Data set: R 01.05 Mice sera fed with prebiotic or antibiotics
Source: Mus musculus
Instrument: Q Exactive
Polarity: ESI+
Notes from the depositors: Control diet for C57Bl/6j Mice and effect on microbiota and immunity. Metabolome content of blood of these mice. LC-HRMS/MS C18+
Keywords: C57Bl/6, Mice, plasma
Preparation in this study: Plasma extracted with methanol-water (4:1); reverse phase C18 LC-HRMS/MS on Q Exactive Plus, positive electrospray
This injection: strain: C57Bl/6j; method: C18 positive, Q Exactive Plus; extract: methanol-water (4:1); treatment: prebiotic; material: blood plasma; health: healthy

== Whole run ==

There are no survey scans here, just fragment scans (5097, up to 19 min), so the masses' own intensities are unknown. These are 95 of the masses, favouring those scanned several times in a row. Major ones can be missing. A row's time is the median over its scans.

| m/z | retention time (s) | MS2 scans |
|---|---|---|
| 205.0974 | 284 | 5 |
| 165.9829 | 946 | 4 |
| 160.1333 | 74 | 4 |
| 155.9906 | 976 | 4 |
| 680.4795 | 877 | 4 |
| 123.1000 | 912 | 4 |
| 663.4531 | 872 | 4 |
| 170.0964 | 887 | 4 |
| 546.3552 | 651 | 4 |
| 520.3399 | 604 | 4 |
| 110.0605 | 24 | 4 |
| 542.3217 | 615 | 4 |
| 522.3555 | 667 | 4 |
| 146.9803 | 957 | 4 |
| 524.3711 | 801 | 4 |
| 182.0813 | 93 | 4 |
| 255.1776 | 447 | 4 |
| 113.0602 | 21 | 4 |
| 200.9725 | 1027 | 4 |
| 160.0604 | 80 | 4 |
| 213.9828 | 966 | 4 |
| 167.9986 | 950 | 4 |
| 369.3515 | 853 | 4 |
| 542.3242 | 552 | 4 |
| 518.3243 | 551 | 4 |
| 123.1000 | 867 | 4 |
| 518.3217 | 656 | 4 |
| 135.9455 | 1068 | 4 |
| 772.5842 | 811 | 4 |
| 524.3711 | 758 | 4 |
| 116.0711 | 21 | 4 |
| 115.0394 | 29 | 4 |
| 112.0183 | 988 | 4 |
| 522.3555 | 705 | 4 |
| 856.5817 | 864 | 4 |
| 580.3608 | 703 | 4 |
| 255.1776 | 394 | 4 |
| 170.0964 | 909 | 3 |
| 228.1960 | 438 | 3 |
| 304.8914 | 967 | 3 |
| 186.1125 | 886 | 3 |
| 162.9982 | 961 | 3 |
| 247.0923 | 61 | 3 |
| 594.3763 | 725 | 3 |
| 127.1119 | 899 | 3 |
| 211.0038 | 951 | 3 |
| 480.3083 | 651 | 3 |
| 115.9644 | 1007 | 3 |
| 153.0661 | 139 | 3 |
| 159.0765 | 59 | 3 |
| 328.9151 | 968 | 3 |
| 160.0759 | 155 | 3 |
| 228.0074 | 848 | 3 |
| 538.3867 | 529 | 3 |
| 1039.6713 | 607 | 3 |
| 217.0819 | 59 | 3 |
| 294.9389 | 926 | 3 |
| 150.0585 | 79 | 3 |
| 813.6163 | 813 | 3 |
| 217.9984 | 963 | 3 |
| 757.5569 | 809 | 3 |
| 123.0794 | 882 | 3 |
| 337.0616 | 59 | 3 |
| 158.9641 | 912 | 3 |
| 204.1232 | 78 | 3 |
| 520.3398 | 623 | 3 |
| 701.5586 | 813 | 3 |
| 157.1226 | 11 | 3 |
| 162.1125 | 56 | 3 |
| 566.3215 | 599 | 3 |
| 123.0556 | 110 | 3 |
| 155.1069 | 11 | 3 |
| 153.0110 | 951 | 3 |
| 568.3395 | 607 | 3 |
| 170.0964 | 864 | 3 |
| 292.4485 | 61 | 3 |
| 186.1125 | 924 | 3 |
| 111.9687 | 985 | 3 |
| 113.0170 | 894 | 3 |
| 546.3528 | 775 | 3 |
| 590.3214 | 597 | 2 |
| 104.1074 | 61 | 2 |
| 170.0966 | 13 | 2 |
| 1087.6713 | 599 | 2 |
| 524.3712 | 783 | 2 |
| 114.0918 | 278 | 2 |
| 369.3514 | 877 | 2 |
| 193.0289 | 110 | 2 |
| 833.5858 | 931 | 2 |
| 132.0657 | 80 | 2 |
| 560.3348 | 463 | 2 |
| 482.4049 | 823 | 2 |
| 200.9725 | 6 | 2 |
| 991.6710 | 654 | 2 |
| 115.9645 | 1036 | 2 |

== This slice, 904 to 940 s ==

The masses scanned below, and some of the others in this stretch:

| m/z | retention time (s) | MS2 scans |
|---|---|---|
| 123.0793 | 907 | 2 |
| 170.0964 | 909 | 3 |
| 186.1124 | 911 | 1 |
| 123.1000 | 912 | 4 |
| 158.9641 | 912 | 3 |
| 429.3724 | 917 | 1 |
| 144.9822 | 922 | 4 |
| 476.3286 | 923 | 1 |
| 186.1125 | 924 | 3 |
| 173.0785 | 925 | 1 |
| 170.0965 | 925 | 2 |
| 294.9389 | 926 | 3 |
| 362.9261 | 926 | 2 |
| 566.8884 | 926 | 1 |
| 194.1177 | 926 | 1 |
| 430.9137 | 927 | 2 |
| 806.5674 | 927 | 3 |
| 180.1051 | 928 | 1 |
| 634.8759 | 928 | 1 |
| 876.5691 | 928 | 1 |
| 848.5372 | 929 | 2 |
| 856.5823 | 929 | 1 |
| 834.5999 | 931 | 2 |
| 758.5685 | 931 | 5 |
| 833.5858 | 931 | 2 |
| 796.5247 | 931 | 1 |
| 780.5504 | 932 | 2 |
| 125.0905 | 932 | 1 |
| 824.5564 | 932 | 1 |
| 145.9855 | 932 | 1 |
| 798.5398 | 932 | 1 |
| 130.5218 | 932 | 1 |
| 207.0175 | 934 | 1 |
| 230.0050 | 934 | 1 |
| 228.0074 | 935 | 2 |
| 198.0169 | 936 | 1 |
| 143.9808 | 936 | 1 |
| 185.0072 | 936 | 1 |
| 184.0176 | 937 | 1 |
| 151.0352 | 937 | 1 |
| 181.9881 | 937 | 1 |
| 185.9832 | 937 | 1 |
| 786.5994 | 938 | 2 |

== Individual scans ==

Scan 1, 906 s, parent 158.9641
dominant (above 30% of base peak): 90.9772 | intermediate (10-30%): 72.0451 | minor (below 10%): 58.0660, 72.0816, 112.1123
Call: Not annotated.

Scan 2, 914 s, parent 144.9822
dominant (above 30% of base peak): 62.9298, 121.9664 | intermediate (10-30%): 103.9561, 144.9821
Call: Likely inorganic or metal-containing ion. Confidence 0.80.

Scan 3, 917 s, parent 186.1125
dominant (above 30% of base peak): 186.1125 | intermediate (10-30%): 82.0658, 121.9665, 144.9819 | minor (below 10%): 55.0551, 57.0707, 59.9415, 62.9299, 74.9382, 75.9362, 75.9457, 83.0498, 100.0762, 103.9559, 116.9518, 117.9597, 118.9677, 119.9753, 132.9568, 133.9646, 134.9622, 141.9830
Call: Likely inorganic or metal-containing ion. This scan alone may not settle the call. Confidence 0.78.

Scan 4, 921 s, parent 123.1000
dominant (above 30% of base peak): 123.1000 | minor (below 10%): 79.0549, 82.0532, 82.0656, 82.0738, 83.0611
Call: No annotation.

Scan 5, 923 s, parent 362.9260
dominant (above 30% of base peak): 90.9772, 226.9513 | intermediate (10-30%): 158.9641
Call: Likely salt cluster ion. Confidence 0.80.

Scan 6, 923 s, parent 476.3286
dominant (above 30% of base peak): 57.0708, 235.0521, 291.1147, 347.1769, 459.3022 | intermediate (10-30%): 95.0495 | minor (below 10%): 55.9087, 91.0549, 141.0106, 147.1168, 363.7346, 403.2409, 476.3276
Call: Tentative composition C28H47NO3P+. Confidence 0.81. Class: Benzene and substituted derivatives.
Peak assignments:
57.0708 C4H9+
91.0549 C7H7+
147.1168 C11H15+
235.0521 C12H12O3P+
291.1147 C16H20O3P+
403.2409 C24H36O3P+
459.3022 C28H44O3P+
476.3276 C28H47NO3P+ precursor

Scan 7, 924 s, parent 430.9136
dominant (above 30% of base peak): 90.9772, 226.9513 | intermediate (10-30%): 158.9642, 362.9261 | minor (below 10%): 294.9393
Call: Likely salt cluster ion. Confidence 0.80.

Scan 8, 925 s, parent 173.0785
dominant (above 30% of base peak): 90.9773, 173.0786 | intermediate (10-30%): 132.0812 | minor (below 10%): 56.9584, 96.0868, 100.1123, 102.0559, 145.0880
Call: Small ions: 102.0559 C4H8NO2+.

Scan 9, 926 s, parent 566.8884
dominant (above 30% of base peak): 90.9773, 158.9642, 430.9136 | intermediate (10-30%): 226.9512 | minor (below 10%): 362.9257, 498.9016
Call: Likely salt cluster ion. Confidence 0.80.

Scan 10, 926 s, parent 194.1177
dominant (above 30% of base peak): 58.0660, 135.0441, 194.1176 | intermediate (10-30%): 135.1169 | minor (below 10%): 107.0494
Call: Tentatively (4-carboxyphenyl)methyl-trimethylazanium, C[N+](C)(C)Cc1ccc(C(=O)O)cc1 (C11H16NO2, [M]+). Confidence 0.57.
Peak assignments:
58.0660 C3H8N+
107.0494 C7H7O+
135.0441 C8H7O2+
135.1169 C10H15+
194.1176 C11H16NO2+ precursor
Ranked candidates for C11H16NO2 [M]+:
(4-carboxyphenyl)methyl-trimethylazanium, C[N+](C)(C)Cc1ccc(C(=O)O)cc1, p=57%
(3-carboxyphenyl)methyl-trimethylazanium, C[N+](C)(C)Cc1cccc(C(=O)O)c1, p=6%
other, p=37%

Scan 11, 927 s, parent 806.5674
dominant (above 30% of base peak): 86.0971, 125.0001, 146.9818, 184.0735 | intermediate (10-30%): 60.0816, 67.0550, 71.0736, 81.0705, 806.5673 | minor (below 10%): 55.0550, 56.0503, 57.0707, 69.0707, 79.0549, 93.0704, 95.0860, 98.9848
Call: Probably PC 38:6, C46H80NO8P, as [M+H]+. Confidence 0.81.
Peak assignments:
55.0550 C4H7+
56.0503 C3H6N+
57.0707 C4H9+
60.0816 C3H10N+
67.0550 C5H7+
69.0707 C5H9+
79.0549 C6H7+
81.0705 C6H9+
86.0971 C5H12N+
93.0704 C7H9+
95.0860 C7H11+
98.9848 H4O4P+
125.0001 C2H6O4P+
184.0735 C5H15NO4P+
806.5673 C46H81NO8P+ precursor

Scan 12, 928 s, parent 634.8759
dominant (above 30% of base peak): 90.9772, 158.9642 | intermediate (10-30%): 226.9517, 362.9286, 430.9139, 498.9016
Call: Likely salt cluster ion. Confidence 0.80.

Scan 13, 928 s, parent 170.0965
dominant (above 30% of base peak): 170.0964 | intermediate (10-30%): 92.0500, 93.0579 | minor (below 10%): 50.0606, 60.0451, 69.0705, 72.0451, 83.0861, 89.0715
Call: Ion formula C12H12N+; adduct and structure open. Confidence 1.00.
Peak assignments:
92.0500 C6H6N+
93.0579 C6H7N+•
170.0964 C12H12N+ precursor

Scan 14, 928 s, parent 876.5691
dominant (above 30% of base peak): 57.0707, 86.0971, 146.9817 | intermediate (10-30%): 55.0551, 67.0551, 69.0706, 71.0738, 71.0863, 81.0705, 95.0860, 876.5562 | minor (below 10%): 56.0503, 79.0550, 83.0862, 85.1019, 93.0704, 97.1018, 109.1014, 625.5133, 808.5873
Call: Small ions: 109.1014 C8H13+, 97.1018 C7H13+, 95.0860 C7H11+, 93.0704 C7H9+, 86.0971 C5H12N+, 85.1019 C6H13+, 83.0862 C6H11+, 81.0705 C6H9+, 79.0550 C6H7+, 71.0863 C5H11+, 69.0706 C5H9+, 67.0551 C5H7+, 57.0707 C4H9+, 56.0503 C3H6N+, 55.0551 C4H7+. Commonly read as 86.0971 (leucine or isoleucine immonium), though other structures fit.

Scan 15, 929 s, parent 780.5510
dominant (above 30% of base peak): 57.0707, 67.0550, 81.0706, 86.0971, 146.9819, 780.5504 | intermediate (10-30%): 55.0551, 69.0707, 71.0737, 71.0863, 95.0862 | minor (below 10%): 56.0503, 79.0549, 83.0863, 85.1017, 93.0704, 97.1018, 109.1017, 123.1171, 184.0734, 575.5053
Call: Ion formula C42H80NNaO8P+; adduct and structure open. Confidence 0.92. Class: Glycerophospholipids.
Peak assignments:
55.0551 C4H7+
56.0503 C3H6N+
57.0707 C4H9+
67.0550 C5H7+
69.0707 C5H9+
71.0863 C5H11+
79.0549 C6H7+
81.0706 C6H9+
83.0863 C6H11+
85.1017 C6H13+
86.0971 C5H12N+
93.0704 C7H9+
95.0862 C7H11+
97.1018 C7H13+
109.1017 C8H13+
123.1171 C9H15+
146.9819 C2H5NaO4P+
780.5504 C42H80NNaO8P+ precursor

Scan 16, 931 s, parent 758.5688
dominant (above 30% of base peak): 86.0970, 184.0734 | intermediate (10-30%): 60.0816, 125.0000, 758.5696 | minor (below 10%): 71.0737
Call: [M+H]+ of PC 34:2, C42H80NO8P (rule-based lipid annotation). Sum composition; the individual chains are not resolved.
Peak assignments:
60.0816 C3H10N+
86.0970 C5H12N+
125.0000 C2H6O4P+
184.0734 C5H15NO4P+
758.5696 C42H81NO8P+ precursor

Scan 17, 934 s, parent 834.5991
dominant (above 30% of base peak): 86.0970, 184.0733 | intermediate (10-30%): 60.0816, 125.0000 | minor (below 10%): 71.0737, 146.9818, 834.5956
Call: [M+H]+ of PC 40:6, C48H84NO8P. Confidence 0.99.
Peak assignments:
60.0816 C3H10N+
86.0970 C5H12N+
125.0000 C2H6O4P+
184.0733 C5H15NO4P+
834.5956 C48H85NO8P+ precursor

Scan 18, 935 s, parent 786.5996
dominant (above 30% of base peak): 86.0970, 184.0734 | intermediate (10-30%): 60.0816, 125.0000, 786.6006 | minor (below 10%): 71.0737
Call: [M+H]+ of PC 36:2, C44H84NO8P (rule-based lipid annotation). Only the total of carbons and double bonds is known.
Peak assignments:
60.0816 C3H10N+
86.0970 C5H12N+
125.0000 C2H6O4P+
184.0734 C5H15NO4P+
786.6006 C44H85NO8P+ precursor

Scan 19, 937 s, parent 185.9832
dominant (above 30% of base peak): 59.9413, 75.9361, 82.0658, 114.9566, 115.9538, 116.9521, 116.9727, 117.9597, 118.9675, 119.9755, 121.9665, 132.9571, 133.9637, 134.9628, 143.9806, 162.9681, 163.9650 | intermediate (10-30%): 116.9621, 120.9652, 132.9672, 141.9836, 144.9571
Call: Likely inorganic or metal-containing ion. Confidence 0.80.

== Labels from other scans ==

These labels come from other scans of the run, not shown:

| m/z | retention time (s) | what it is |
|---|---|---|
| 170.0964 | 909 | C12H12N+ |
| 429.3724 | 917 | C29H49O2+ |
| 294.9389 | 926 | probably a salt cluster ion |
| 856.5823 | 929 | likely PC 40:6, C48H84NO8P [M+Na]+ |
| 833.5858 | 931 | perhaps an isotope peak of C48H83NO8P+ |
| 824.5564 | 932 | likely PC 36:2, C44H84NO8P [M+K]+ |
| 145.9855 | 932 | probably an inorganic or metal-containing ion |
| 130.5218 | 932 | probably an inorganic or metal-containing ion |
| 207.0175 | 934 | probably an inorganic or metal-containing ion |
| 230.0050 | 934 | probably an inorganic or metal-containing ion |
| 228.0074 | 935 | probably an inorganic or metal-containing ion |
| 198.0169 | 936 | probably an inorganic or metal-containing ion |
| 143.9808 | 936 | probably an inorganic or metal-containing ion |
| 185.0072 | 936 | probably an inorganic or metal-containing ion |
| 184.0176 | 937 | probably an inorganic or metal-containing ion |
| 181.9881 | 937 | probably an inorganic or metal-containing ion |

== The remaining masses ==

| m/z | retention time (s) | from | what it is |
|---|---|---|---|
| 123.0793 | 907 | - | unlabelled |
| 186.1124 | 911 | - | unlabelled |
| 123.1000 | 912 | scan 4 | unlabelled |
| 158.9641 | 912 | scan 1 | unlabelled |
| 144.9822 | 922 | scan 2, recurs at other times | probably an inorganic or metal-containing ion (perhaps background, or a peak's tail) |
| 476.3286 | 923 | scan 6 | tentatively C28H47NO3P+ |
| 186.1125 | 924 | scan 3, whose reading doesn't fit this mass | unlabelled |
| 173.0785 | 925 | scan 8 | unlabelled |
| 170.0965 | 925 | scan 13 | C12H12N+ |
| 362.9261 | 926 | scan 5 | probably a salt cluster ion |
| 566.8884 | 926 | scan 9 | probably a salt cluster ion |
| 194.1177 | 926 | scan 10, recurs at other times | tentatively (4-carboxyphenyl)methyl-trimethylazanium, C11H16NO2 [M]+, usually a lab contaminant (perhaps background, or a peak's tail) |
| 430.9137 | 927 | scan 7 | probably a salt cluster ion |
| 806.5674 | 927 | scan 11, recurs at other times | likely PC 38:6, C46H80NO8P [M+H]+ (perhaps background, or a peak's tail) |
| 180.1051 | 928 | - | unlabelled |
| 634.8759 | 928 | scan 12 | probably a salt cluster ion |
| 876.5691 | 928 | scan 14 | unlabelled |
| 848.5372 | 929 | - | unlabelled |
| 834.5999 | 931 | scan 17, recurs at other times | PC 40:6, C48H84NO8P [M+H]+ (perhaps background, or a peak's tail) |
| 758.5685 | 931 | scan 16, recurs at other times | PC 34:2, C42H80NO8P [M+H]+ (perhaps background, or a peak's tail) |
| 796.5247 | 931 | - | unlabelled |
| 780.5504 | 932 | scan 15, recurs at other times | C42H80NNaO8P+ (perhaps background, or a peak's tail) |
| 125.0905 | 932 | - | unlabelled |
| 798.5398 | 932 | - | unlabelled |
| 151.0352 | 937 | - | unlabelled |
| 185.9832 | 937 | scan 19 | probably an inorganic or metal-containing ion |
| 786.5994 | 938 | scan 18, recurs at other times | PC 36:2, C44H84NO8P [M+H]+ (perhaps background, or a peak's tail) |